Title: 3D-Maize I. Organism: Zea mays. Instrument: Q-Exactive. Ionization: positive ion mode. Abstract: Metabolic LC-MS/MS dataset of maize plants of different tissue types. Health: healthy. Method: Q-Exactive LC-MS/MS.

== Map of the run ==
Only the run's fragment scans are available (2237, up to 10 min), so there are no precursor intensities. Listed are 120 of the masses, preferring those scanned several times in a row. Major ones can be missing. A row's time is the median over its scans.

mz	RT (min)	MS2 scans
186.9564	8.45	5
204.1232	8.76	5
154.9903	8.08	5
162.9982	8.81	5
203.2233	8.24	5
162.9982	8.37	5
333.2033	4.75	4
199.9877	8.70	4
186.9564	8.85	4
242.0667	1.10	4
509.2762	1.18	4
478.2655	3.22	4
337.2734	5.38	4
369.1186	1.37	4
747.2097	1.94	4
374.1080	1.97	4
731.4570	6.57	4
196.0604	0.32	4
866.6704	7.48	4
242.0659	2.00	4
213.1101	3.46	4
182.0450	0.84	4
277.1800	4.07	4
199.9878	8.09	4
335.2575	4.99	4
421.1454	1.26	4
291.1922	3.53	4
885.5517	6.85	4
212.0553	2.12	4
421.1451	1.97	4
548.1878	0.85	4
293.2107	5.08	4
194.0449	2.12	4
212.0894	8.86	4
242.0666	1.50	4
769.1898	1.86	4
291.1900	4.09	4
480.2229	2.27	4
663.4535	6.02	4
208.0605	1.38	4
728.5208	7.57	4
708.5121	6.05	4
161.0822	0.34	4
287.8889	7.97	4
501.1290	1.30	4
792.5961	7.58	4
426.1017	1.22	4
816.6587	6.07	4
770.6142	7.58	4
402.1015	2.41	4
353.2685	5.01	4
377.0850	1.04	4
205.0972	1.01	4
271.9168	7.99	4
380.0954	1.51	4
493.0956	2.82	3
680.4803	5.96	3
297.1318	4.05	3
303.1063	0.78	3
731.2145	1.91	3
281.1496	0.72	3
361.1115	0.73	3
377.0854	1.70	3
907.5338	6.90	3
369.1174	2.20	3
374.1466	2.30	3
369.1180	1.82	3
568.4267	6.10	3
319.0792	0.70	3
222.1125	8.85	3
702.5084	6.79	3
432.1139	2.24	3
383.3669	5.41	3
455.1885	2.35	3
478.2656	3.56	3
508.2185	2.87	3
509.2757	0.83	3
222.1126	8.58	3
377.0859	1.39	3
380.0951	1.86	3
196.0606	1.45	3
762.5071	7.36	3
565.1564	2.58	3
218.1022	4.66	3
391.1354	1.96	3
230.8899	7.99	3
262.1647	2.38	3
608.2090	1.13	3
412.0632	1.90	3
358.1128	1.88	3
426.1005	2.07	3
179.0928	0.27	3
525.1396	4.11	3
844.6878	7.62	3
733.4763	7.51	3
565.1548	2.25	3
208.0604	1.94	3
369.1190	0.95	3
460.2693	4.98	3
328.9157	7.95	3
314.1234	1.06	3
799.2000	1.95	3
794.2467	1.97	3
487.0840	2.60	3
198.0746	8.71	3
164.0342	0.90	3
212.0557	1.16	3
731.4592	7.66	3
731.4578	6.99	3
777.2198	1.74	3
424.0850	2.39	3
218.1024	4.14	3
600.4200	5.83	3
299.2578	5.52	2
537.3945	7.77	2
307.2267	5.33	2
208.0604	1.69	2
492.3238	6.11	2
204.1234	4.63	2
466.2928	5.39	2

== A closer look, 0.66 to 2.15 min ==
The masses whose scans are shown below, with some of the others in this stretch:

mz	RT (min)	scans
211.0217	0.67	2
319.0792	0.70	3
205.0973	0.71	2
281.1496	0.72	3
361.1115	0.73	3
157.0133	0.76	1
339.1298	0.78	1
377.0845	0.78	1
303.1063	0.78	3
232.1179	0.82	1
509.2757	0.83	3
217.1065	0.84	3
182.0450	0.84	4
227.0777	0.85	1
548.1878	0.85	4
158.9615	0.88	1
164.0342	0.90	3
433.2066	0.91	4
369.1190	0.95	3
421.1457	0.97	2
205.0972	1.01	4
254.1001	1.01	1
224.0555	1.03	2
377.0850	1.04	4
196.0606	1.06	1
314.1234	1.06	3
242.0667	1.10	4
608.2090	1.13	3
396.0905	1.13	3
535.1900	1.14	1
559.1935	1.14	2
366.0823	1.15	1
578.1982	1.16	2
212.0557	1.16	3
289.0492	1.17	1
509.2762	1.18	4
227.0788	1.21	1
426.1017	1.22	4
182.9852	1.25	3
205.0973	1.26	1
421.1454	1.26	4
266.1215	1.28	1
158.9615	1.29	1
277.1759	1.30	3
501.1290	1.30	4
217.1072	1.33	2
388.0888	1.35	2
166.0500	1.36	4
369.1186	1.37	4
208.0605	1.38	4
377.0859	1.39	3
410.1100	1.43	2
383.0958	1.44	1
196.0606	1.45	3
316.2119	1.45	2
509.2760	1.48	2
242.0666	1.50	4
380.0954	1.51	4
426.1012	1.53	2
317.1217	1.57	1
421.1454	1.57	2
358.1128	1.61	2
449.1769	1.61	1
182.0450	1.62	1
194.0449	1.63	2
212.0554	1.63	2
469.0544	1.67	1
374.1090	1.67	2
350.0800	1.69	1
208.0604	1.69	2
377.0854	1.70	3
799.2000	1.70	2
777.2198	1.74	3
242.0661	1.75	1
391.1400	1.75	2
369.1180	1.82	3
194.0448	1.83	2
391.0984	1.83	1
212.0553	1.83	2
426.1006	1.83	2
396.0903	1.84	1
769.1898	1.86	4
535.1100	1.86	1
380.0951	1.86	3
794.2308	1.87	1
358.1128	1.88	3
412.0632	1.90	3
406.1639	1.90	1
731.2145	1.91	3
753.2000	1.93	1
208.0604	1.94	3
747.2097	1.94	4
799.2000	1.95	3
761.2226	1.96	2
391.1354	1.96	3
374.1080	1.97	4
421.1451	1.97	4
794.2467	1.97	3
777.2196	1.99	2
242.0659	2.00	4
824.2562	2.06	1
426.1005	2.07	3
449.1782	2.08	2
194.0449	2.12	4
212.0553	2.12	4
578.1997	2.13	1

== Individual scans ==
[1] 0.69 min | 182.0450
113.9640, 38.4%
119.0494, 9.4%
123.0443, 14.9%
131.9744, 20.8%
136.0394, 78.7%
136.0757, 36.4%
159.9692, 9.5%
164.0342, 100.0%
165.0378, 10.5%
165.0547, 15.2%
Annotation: Ion C8H8NO4+, likely [M+H]+ of C8H7NO4; structure open. Estimated probability 0.98.
Assigned peaks:
  m/z 164.0342 C8H6NO3+ loss of H2O
  m/z 136.0394 C7H6NO2+ loss of CH2O2
  m/z 123.0443 C7H7O2+ loss of CHNO2
Ranked candidates for C8H7NO4 [M+H]+:
  DIBOA, O=C1C(O)Oc2ccccc2N1O 17%
  O=C1Nc2ccc(O)cc2OC1O 13%
  something else 70%

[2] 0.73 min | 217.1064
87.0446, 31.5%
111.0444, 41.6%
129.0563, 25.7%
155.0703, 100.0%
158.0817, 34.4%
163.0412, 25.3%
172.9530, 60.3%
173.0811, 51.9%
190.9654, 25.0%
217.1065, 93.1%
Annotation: Best ion formula, uncertain: C10H17O5+. A better scan would help confirm this.

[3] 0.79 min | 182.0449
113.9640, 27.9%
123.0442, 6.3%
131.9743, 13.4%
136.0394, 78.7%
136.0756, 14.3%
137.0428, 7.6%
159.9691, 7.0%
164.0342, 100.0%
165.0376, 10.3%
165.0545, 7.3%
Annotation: Likely DIBOA, O=C1C(O)Oc2ccccc2N1O (C8H7NO4, [M+H]+). Estimated probability 0.75.
Assigned peaks:
  m/z 164.0342 C8H6NO3+ loss of H2O
  m/z 136.0394 C7H6NO2+ loss of CH2O2
  m/z 123.0442 C7H7O2+ loss of CHNO2
Ranked candidates for C8H7NO4 [M+H]+:
  DIBOA, O=C1C(O)Oc2ccccc2N1O 75%
  O=C1Nc2ccc(O)cc2OC1O 4%
  something else 21%

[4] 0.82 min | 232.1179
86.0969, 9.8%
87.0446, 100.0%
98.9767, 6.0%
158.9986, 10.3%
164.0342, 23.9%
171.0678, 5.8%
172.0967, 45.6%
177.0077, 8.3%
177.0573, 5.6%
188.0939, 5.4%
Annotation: Best ion formula, uncertain: C10H18NO5+. A better scan would help confirm this. Estimated probability 0.79.
Assigned peaks:
  m/z 172.0967 C8H14NO3+ loss of C2H4O2
  m/z 87.0446 C4H7O2+ loss of C6H11NO3
  m/z 86.0969 C5H12N+ loss of C5H6O5
Ranked candidates for C10H17NO5 [M+H]+:
  2-[acetyl(2-acetyloxyethyl)amino]ethyl acetate, CC(=O)OCCN(CCOC(C)=O)C(C)=O 14%
  something else 86%

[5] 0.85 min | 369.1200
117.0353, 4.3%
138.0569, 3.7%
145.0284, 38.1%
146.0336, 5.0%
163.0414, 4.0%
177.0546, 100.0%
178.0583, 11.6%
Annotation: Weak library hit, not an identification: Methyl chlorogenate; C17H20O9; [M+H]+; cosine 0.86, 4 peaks.

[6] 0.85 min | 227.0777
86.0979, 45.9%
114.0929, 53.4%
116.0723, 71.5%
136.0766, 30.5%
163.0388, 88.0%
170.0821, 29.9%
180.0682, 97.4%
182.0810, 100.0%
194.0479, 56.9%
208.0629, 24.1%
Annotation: Unknown.

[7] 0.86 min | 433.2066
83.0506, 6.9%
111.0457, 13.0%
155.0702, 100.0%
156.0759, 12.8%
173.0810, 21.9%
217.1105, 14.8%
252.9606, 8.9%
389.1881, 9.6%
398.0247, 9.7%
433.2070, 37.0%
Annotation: [2M+H]+ of C10H16O5; best candidate, uncertain: Lactone G (AA-DEG), O=C1CCCCC(=O)OCCOCCO1. Another ion of the same compound would help confirm this. Estimated probability 0.60.
Assigned peaks:
  m/z 433.2070 C20H33O10+ (precursor)
  m/z 173.0810 C8H13O4+
  m/z 155.0702 C8H11O3+

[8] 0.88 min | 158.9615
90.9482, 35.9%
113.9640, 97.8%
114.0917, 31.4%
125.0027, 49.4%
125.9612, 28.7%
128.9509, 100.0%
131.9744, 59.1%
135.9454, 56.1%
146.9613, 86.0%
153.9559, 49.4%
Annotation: Likely salt cluster ion. Estimated probability 0.80.

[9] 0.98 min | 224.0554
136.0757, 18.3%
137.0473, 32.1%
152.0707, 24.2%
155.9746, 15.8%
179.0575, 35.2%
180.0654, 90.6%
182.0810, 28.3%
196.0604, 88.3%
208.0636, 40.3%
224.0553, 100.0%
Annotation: Best ion formula, uncertain: C10H10NO5+. Estimated probability 0.85.
Assigned peaks:
  m/z 224.0553 C10H10NO5+ (precursor)
  m/z 196.0604 C9H10NO4+ loss of CO
  m/z 180.0654 C9H10NO3+ loss of CO2
  m/z 179.0575 C9H9NO3+•
  m/z 152.0707 C8H10NO2+ loss of C2O3
  m/z 137.0473 C7H7NO2+•
  m/z 136.0757 C8H10NO+ loss of C2O4

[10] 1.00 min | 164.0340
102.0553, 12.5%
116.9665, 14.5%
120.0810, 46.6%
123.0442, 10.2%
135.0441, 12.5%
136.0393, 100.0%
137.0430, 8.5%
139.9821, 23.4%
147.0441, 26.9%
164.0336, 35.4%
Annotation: This mass peaks at the same time as that of scan 3, and together they fit one molecule, C8H7NO4, as [M+H]+ there and [M+H-H2O]+ here. So this ion is probably C8H6NO3+.

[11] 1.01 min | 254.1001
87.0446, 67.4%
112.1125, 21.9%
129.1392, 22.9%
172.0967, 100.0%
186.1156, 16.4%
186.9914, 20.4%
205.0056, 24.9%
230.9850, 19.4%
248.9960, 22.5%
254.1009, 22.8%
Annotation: Ion C10H17NNaO5+, likely [M+Na]+ of C10H17NO5; structure open. Estimated probability 0.74.
Assigned peaks:
  m/z 254.1009 C10H17NNaO5+ (precursor)
  m/z 172.0967 C8H14NO3+ loss of C2H3NaO2
  m/z 112.1125 C7H14N+ loss of C3H3NaO5
  m/z 87.0446 C4H7O2+ loss of C6H10NNaO3
Ranked candidates for C10H17NO5 [M+Na]+:
  2-[acetyl(2-acetyloxyethyl)amino]ethyl acetate, CC(=O)OCCN(CCOC(C)=O)C(C)=O 45%
  something else 55%

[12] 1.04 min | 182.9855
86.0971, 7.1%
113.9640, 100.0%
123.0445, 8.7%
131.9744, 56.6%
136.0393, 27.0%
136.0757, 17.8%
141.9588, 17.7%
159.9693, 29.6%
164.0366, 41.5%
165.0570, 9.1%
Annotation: Probably not a sample metabolite as such: iron adduct ion, FeC5H7N2O2+. A better scan would help confirm this. Estimated probability 0.76.

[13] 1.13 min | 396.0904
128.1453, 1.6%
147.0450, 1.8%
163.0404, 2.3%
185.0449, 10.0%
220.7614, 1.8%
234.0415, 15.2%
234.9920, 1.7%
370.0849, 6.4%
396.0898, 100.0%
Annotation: The ion is C15H19NNaO10+. A better scan would help confirm this.

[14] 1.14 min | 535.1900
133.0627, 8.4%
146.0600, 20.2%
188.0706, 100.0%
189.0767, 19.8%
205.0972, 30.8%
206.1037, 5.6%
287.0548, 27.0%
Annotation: Tentative formulas, best first: C23H32N2NaO11+, score 0.08.

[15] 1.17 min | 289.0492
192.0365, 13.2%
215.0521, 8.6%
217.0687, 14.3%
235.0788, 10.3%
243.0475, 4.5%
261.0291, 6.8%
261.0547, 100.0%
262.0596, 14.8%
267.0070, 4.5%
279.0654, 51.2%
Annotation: Probably not a sample metabolite as such: iron adduct ion, FeC12H18O3Na+. A better scan would help confirm this. Estimated probability 0.73.

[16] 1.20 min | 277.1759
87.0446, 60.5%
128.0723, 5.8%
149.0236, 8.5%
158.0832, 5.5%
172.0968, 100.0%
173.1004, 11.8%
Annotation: Best ion formula, uncertain: C12H25N2O5+. Estimated probability 0.90.
Assigned peaks:
  m/z 172.0968 C8H14NO3+ loss of C4H11NO2
  m/z 149.0236 C8H5O3+
  m/z 87.0446 C4H7O2+ loss of C8H18N2O3

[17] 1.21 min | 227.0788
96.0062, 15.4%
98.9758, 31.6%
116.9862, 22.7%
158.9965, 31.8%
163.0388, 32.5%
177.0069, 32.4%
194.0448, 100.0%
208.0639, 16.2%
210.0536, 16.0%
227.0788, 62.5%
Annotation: Likely Tryptophan, NC(Cc1c[nH]c2ccccc12)C(=O)O (C11H12N2O2, [M+Na]+). Estimated probability 0.78. Likely class: Indoles and derivatives. Another ion of the same compound would help confirm this.
Assigned peaks:
  m/z 227.0788 C11H12N2NaO2+ (precursor)
  m/z 210.0536 C11H9NNaO2+ loss of NH3
  m/z 96.0062 C2H3NNaO2+ loss of C9H9N

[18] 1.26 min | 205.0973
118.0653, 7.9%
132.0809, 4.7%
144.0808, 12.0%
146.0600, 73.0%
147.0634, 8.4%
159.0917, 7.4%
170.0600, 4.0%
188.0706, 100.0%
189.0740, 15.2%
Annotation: Appears at about the same time as scan 17, and the two masses fit one molecule, C11H12N2O2, as [M+Na]+ there and [M+H]+ here. Neutral formula C11H12N2O2 ([M+H]+); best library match Tryptophan, SMILES NC(Cc1c[nH]c2ccccc12)C(=O)O. Alternative with the same formula: O=C(O)CNCc1c[nH]c2ccccc12. Compound class: Organoheterocyclic compounds / Indoles and derivatives.
Assigned peaks:
  m/z 188.0706 C11H10NO2+ loss of NH3
  m/z 170.0600 C11H8NO+ loss of H2O + NH3
  m/z 159.0917 C10H11N2+ loss of CH2O2
  m/z 146.0600 C9H8NO+ loss of C2H5NO
  m/z 144.0808 C10H10N+ loss of CH3NO2
  m/z 132.0809 C9H10N+ loss of C2H3NO2
  m/z 118.0653 C8H8N+ loss of C3H5NO2

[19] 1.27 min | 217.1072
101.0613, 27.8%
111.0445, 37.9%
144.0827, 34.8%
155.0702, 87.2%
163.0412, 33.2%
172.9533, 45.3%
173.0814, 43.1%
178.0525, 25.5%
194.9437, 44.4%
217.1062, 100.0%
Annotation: Best ion formula, uncertain: C10H17O5+. Some main peaks are unassigned, so the spectrum may be mixed.

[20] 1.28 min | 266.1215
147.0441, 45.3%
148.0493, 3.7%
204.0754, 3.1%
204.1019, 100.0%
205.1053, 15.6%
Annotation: Ion C14H20NO2S+, likely [M]+ of C14H20NO2S; structure open. Estimated probability 0.87.
Assigned peaks:
  m/z 204.1019 C12H14NO2+ loss of C2H6S
  m/z 147.0441 C9H7O2+ loss of C5H13NS
Ranked candidates for C14H20NO2S [M]+:
  C[S+](C)CCCNC(=O)C=Cc1ccc(O)cc1 (in silico) 24%
  something else 76%

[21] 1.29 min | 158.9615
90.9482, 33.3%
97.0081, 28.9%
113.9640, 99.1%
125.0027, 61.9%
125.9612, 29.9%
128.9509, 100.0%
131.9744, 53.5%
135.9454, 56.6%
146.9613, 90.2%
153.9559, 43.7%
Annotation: Likely salt cluster ion. Estimated probability 0.80.

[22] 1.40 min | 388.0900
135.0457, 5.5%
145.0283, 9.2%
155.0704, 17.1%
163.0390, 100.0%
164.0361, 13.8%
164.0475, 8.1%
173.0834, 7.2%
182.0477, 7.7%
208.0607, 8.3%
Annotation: Ion C15H18NO11+, likely [M+NH4]+ of C15H14O11; structure open. Estimated probability 0.89.
Assigned peaks:
  m/z 208.0607 C10H10NO4+ loss of C5H8O7
  m/z 163.0390 C9H7O3+
  m/z 155.0704 C8H11O3+
  m/z 145.0283 C9H5O2+
Ranked candidates for C15H14O11 [M+NH4]+:
  2-O-Caffeoylhydroxycitric acid, O=C(O)CC(O)(C(=O)O)C(OC(=O)C=Cc1ccc(O)c(O)c1)C(=O)O 23%
  something else 77%

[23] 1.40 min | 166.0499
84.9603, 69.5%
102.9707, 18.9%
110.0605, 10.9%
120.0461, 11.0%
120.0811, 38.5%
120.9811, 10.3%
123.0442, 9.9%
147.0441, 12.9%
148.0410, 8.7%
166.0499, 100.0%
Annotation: The ion is C8H8NO3+. A better scan would help confirm this. Some main peaks are unassigned, so the spectrum may be mixed.

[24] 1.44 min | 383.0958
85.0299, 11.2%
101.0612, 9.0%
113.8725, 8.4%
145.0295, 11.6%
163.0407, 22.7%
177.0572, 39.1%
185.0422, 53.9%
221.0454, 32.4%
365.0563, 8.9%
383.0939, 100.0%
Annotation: Ion C15H20NaO10+, likely [M+Na]+ of C15H20O10; structure open.

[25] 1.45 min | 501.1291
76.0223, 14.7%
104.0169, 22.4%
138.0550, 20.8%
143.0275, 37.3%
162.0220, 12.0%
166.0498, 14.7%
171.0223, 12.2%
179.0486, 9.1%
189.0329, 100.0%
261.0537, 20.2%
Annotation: Best ion formula, uncertain: C19H25N4O10S+. Estimated probability 0.64.
Assigned peaks:
  m/z 189.0329 C6H9N2O3S+
  m/z 171.0223 C6H7N2O2S+
  m/z 166.0498 C8H8NO3+
  m/z 162.0220 C5H8NO3S+
  m/z 143.0275 C5H7N2OS+
  m/z 138.0550 C7H8NO2+
  m/z 104.0169 C3H6NOS+
  m/z 76.0223 C2H6NS+

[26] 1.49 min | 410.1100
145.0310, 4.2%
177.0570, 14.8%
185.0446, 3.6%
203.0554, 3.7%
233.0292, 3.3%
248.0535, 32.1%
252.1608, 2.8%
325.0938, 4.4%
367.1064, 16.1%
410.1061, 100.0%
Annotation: Tentative formulas, best first: C13H27NNaO8P2+, score 0.32. Precursor loses HNCO to 367.1064.

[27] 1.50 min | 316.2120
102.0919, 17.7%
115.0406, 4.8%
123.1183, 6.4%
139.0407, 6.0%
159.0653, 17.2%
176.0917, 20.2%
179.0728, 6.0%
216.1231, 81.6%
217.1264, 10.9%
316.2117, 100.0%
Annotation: Tentatively COC(=O)CCC(=O)OCCN1C(C)(C)CC(O)CC1(C)C or a related isomer (C16H29NO5, [M+H]+). A better scan would help confirm this. Estimated probability 0.52.
Assigned peaks:
  m/z 316.2117 C16H30NO5+ (precursor)
  m/z 216.1231 C10H18NO4+ loss of C6H12O
  m/z 176.0917 C7H14NO4+ loss of C9H16O
  m/z 159.0653 C7H11O4+ loss of C9H19NO
  m/z 102.0919 C5H12NO+
Ranked candidates for C16H29NO5 [M+H]+:
  COC(=O)CCC(=O)OCCN1C(C)(C)CC(O)CC1(C)C 29%
  C=C(CC(=O)OC)OOCCN1C(C)(C)CC(O)CC1(C)C 6%
  COC(=O)CCC(=O)OCCN1C(C)(C)CCC(O)C1(C)C 4%
  COC(=O)CCC(=O)OC1CC(C)(C)N(CCO)C(C)(C)C1 (in silico) 3%
  something else 58%

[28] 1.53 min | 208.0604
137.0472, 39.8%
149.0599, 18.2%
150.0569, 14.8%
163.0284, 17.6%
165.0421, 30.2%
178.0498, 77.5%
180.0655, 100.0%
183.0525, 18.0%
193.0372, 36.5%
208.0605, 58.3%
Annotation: Ion C10H10NO4+, likely [M+H]+ of C10H9NO4; structure open. Estimated probability 0.88.
Assigned peaks:
  m/z 208.0605 C10H10NO4+ (precursor)
  m/z 193.0372 C9H7NO4+•
  m/z 183.0525 C8H9NO4+•
  m/z 180.0655 C9H10NO3+ loss of CO
  m/z 178.0498 C9H8NO3+ loss of CH2O
  m/z 165.0421 C8H7NO3+•
  m/z 149.0599 C9H9O2+ loss of CHNO2
  m/z 137.0472 C7H7NO2+•
Ranked candidates for C10H9NO4 [M+H]+:
  4,5-dimethoxy-1H-indole-2,3-dione, COc1ccc2c(c1OC)C(=O)C(=O)N2 11%
  4,7-dimethoxy-1H-indole-2,3-dione, COc1ccc(OC)c2c1NC(=O)C2=O 9%
  4,6-dimethoxy-1H-indole-2,3-dione, COc1cc2c(c(OC)c1)C(=O)C(=O)N2 5%
  something else 75%

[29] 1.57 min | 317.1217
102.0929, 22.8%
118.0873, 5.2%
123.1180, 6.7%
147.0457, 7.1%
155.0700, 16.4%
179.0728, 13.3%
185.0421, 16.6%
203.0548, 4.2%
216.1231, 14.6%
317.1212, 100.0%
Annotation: Ion C12H22NaO8+, likely [M+Na]+ of C12H22O8; structure open.

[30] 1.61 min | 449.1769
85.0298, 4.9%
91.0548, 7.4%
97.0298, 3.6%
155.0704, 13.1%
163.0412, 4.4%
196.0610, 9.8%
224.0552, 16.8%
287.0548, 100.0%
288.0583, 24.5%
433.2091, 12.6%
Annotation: Best ion formula, uncertain: C18H29N2O11+. Estimated probability 0.68.
Assigned peaks:
  m/z 287.0548 C15H11O6+
  m/z 224.0552 C10H10NO5+
  m/z 196.0610 C9H10NO4+
  m/z 155.0704 C8H11O3+
  m/z 91.0548 C7H7+

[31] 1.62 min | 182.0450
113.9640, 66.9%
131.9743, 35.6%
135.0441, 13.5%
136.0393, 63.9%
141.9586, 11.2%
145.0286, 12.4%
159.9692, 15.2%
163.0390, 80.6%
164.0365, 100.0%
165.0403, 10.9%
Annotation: Ion C8H8NO4+, likely [M+H]+ of C8H7NO4; structure open. Some main peaks are unassigned, so the spectrum may be mixed.

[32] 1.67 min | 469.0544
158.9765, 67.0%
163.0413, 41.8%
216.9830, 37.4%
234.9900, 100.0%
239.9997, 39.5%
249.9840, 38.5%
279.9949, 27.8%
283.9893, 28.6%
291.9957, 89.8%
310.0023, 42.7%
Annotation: Likely metal adduct ion. Estimated probability 0.52.

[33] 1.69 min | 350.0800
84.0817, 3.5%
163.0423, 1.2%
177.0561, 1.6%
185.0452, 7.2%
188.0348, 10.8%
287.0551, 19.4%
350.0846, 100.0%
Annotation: Tentative formulas, best first: C16H17NO6P+, score 0.33. Low-mass fragments fit 84.0817 C5H10N+.

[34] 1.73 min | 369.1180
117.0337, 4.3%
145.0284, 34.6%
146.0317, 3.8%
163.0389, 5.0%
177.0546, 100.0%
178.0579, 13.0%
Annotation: [M+H]+ of C17H20O9; best candidate, uncertain: 3-O-Feruloylquinic acid, COc1cc(C=CC(=O)OC2CC(O)(C(=O)O)CC(O)C2O)ccc1O. Estimated probability 0.69. Likely class: Organooxygen compounds.
Assigned peaks:
  m/z 177.0546 C10H9O3+ loss of C7H12O6
  m/z 163.0389 C9H7O3+
  m/z 145.0284 C9H5O2+
  m/z 117.0337 C8H5O+
Ranked candidates for C17H20O9 [M+H]+:
  3-O-Feruloylquinic acid, COc1cc(C=CC(=O)OC2CC(O)(C(=O)O)CC(O)C2O)ccc1O 69%
  COc1ccc(C=CC(=O)OC2CC(O)(C(=O)O)CC(O)C2O)cc1O 8%
  4-Feruloylquinic acid, COc1cc(C=CC(=O)OC2C(O)CC(O)(C(=O)O)CC2O)ccc1O 4%
  something else 19%

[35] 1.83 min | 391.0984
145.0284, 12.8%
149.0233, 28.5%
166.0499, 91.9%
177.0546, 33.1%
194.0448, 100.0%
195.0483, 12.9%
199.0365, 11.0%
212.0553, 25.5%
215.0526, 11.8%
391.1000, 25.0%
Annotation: Elutes with scan 34, and the two masses fit one molecule, C17H20O9, as [M+H]+ there and [M+Na]+ here. That would make the ion C17H20NaO9+.

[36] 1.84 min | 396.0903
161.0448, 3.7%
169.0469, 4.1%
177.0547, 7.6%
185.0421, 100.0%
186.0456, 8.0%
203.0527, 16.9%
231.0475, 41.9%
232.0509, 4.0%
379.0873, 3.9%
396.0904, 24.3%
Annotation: Likely DIMBOA + O-Hex, COc1ccc2c(c1)OC(OC1OC(CO)C(O)C(O)C1O)C(=O)N2O or a close isomer (C15H19NO10, [M+Na]+). Estimated probability 0.85.
Assigned peaks:
  m/z 396.0904 C15H19NNaO10+ (precursor)
  m/z 231.0475 C7H12NaO7+ loss of C8H7NO3
  m/z 203.0527 C6H12NaO6+ loss of C9H7NO4
  m/z 185.0421 C6H10NaO5+
  m/z 177.0547 C10H9O3+
  m/z 169.0469 C6H10NaO4+

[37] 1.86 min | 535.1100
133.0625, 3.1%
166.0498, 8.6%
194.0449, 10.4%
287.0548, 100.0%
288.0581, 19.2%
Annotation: Best ion formula, uncertain: C24H23O14+. A better scan would help confirm this. Estimated probability 0.87.
Assigned peaks:
  m/z 287.0548 C15H11O6+

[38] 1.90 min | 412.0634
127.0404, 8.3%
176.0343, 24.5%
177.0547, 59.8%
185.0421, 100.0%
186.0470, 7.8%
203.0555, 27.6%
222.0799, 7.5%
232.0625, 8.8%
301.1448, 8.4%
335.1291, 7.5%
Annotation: Best ion formula, uncertain: C15H19KNO10+. Another ion of the same compound would help confirm this. Estimated probability 0.89.
Assigned peaks:
  m/z 203.0555 C8H11O6+
  m/z 177.0547 C10H9O3+
  m/z 176.0343 C9H6NO3+

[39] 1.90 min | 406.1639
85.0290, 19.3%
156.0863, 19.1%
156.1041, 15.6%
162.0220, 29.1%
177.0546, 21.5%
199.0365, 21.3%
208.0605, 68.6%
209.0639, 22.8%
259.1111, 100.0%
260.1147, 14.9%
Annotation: Best ion formula, uncertain: C16H28N3O7S+. Estimated probability 0.67.
Assigned peaks:
  m/z 259.1111 C11H19N2O3S+ loss of C5H9NO4
  m/z 208.0605 C10H10NO4+
  m/z 177.0546 C10H9O3+
  m/z 162.0220 C5H8NO3S+
  m/z 85.0290 C4H5O2+
Ranked candidates for C16H27N3O7S [M+H]+:
  CCCC(CC=O)SCC(NC(=O)CCC(N)C(=O)O)C(=O)NCC(=O)O 26%
  something else 74%

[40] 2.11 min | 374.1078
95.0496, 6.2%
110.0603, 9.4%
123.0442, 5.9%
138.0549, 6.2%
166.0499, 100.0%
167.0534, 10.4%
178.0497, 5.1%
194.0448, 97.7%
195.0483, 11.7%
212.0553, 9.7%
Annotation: Level 3: C15H19NO10 | [M+H]+ | DIMBOA + O-Hex or isomer | COc1ccc2c(c1)OC(OC1OC(CO)C(O)C(O)C1O)C(=O)N2O. Class: Organooxygen compounds.
Assigned peaks:
  m/z 212.0553 C9H10NO5+ loss of C6H10O5
  m/z 194.0448 C9H8NO4+ loss of C6H12O6
  m/z 178.0497 C9H8NO3+ loss of C6H12O7
  m/z 166.0499 C8H8NO3+
  m/z 138.0549 C7H8NO2+
  m/z 110.0603 C6H8NO+
  m/z 95.0496 C6H7O+

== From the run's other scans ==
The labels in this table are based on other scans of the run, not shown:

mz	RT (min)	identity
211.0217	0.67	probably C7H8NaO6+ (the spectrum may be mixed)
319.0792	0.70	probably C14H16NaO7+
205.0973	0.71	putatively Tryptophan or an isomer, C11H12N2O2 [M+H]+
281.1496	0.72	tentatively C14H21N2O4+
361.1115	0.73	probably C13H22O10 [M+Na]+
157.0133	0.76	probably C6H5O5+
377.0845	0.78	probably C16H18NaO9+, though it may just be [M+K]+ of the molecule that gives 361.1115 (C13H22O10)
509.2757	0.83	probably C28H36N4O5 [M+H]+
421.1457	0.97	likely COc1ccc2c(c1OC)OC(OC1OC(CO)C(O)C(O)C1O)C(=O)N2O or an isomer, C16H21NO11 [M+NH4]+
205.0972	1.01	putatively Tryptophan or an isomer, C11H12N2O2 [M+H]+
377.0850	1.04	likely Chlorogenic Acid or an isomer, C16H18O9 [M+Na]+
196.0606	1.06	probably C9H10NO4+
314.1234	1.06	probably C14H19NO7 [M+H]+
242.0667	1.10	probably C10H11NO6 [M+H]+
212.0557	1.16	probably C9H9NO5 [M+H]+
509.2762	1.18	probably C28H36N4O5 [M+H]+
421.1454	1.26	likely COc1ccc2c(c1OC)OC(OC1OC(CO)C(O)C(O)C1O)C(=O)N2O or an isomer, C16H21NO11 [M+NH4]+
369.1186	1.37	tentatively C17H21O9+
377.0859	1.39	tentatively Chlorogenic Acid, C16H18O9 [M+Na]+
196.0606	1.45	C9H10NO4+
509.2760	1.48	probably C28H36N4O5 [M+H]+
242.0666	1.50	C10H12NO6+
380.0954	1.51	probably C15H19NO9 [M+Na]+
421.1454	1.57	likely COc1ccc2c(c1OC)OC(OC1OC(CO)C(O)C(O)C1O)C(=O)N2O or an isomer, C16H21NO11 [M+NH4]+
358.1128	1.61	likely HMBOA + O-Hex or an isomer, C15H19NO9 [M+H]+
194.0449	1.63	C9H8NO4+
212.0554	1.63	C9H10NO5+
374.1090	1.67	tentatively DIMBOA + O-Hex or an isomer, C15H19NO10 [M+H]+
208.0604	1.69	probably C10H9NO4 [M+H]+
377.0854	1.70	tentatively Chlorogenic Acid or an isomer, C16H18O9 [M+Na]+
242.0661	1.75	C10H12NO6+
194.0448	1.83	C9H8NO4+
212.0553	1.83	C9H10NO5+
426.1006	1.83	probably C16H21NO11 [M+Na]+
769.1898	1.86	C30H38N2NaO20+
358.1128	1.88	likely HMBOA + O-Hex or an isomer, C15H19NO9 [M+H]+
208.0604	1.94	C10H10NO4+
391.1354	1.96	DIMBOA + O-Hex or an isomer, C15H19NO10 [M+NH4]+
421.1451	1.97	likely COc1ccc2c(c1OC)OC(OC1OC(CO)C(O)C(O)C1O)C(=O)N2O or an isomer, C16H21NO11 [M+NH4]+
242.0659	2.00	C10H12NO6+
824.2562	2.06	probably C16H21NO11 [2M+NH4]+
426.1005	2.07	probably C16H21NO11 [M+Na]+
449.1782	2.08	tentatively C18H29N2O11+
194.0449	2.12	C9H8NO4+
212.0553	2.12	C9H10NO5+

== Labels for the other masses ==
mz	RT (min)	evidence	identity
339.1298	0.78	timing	probably [M+H]+ of the molecule that gives 361.1115 (C13H22O10)
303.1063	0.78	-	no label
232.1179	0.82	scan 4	tentatively C10H18NO5+
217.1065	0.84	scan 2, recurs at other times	tentatively C10H17O5+ (perhaps background, or a peak's tail)
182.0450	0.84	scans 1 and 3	likely DIBOA, C8H7NO4 [M+H]+
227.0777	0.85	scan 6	no label
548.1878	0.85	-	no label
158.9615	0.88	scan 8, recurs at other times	probably a salt cluster ion (perhaps background, or a peak's tail)
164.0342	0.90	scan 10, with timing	probably [M+H-H2O]+ of the molecule that gives 182.0450 (likely DIBOA)
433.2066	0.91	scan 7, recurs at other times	tentatively Lactone G (AA-DEG), C10H16O5 [2M+H]+, usually a lab contaminant (perhaps background, or a peak's tail)
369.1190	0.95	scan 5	no label
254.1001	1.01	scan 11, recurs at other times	probably C10H17NO5 [M+Na]+ (perhaps background, or a peak's tail)
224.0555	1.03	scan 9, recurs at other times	tentatively C10H10NO5+ (perhaps background, or a peak's tail)
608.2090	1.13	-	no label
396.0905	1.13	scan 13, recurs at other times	probably C15H19NNaO10+ (perhaps background, or a peak's tail)
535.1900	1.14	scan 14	no label
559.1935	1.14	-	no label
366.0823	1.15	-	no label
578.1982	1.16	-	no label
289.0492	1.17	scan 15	probably an iron adduct ion
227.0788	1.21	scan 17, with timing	probably [M+Na]+ of the molecule that gives 205.0973 (putatively Tryptophan or an isomer)
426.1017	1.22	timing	probably [M+Na]+ of the molecule that gives 421.1454 (C16H21NO11)
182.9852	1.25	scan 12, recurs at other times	probably an iron adduct ion (perhaps background, or a peak's tail)
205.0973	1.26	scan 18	putatively Tryptophan or an isomer, C11H12N2O2 [M+H]+
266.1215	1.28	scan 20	probably C14H20NO2S [M]+
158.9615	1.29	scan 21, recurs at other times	probably a salt cluster ion (perhaps background, or a peak's tail)
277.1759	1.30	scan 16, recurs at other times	tentatively C12H25N2O5+ (perhaps background, or a peak's tail)
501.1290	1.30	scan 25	tentatively C19H25N4O10S+
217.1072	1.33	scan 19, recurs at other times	tentatively C10H17O5+ (the spectrum may be mixed) (perhaps background, or a peak's tail)
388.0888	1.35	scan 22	probably C15H14O11 [M+NH4]+
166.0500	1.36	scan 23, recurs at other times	probably C8H8NO3+ (the spectrum may be mixed) (perhaps background, or a peak's tail)
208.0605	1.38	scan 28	probably C10H9NO4 [M+H]+
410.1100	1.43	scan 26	no label
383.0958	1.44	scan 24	probably C15H20O10 [M+Na]+
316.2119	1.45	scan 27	tentatively COC(=O)CCC(=O)OCCN1C(C)(C)CC(O)CC1(C)C or an isomer, C16H29NO5 [M+H]+, usually a lab contaminant
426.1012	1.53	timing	probably [M+Na]+ of the molecule that gives 421.1454 (C16H21NO11)
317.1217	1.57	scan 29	probably C12H22O8 [M+Na]+
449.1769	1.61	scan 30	tentatively C18H29N2O11+
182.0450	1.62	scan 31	probably C8H7NO4 [M+H]+ (the spectrum may be mixed)
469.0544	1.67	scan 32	probably a metal adduct ion
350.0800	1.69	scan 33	no label
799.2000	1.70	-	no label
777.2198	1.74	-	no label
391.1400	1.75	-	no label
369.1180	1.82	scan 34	tentatively 3-O-Feruloylquinic acid, C17H20O9 [M+H]+
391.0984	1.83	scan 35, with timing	probably [M+Na]+ of the molecule that gives 369.1180 (tentatively 3-O-Feruloylquinic acid)
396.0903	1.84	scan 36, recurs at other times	likely DIMBOA + O-Hex or an isomer, C15H19NO10 [M+Na]+ (perhaps background, or a peak's tail)
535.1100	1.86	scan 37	tentatively C24H23O14+
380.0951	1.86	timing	probably [M+Na]+ of the molecule that gives 358.1128 (likely HMBOA + O-Hex or an isomer)
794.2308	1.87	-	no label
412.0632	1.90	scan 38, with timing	probably [M+K]+ of the molecule that gives 391.1354 (DIMBOA + O-Hex or an isomer)
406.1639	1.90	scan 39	tentatively C16H28N3O7S+
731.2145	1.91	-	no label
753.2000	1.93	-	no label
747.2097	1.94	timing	probably [2M+H]+ of the molecule that gives 391.1354 (DIMBOA + O-Hex or an isomer)
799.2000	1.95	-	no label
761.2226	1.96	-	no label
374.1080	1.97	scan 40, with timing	probably [M+H]+ of the molecule that gives 391.1354 (DIMBOA + O-Hex or an isomer)
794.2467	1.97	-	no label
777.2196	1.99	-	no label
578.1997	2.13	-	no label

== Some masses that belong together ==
- At 0.73 min, 2 masses probably come from one molecule, C13H22O10: 361.1115 [M+Na]+ and 339.1298 [M+H]+.
- At 0.84 min, 2 masses probably come from one molecule, likely DIBOA (C8H7NO4): 182.0450 [M+H]+ and 164.0342 [M+H-H2O]+.
- At 1.26 min, 2 masses probably come from one molecule, putatively Tryptophan or an isomer (C11H12N2O2): 205.0973 [M+H]+ and 227.0788 [M+Na]+.
- At 1.26 min, 2 masses probably come from one molecule, likely COc1ccc2c(c1OC)OC(OC1OC(CO)C(O)C(O)C1O)C(=O)N2O or an isomer (C16H21NO11): 421.1454 [M+NH4]+ and 426.1017 [M+Na]+.
- At 1.57 min, 2 masses probably come from one molecule, likely COc1ccc2c(c1OC)OC(OC1OC(CO)C(O)C(O)C1O)C(=O)N2O or an isomer (C16H21NO11): 421.1454 [M+NH4]+ and 426.1012 [M+Na]+.
- At 1.82 min, 2 masses probably come from one molecule, tentatively 3-O-Feruloylquinic acid (C17H20O9): 369.1180 [M+H]+ and 391.0984 [M+Na]+.
- At 1.88 min, 2 masses probably come from one molecule, likely HMBOA + O-Hex or an isomer (C15H19NO9): 358.1128 [M+H]+ and 380.0951 [M+Na]+.
- At 1.96 min, 4 masses probably come from one molecule, DIMBOA + O-Hex or an isomer (C15H19NO10): 391.1354 [M+NH4]+, 374.1080 [M+H]+, 412.0632 [M+K]+ and 747.2097 [2M+H]+.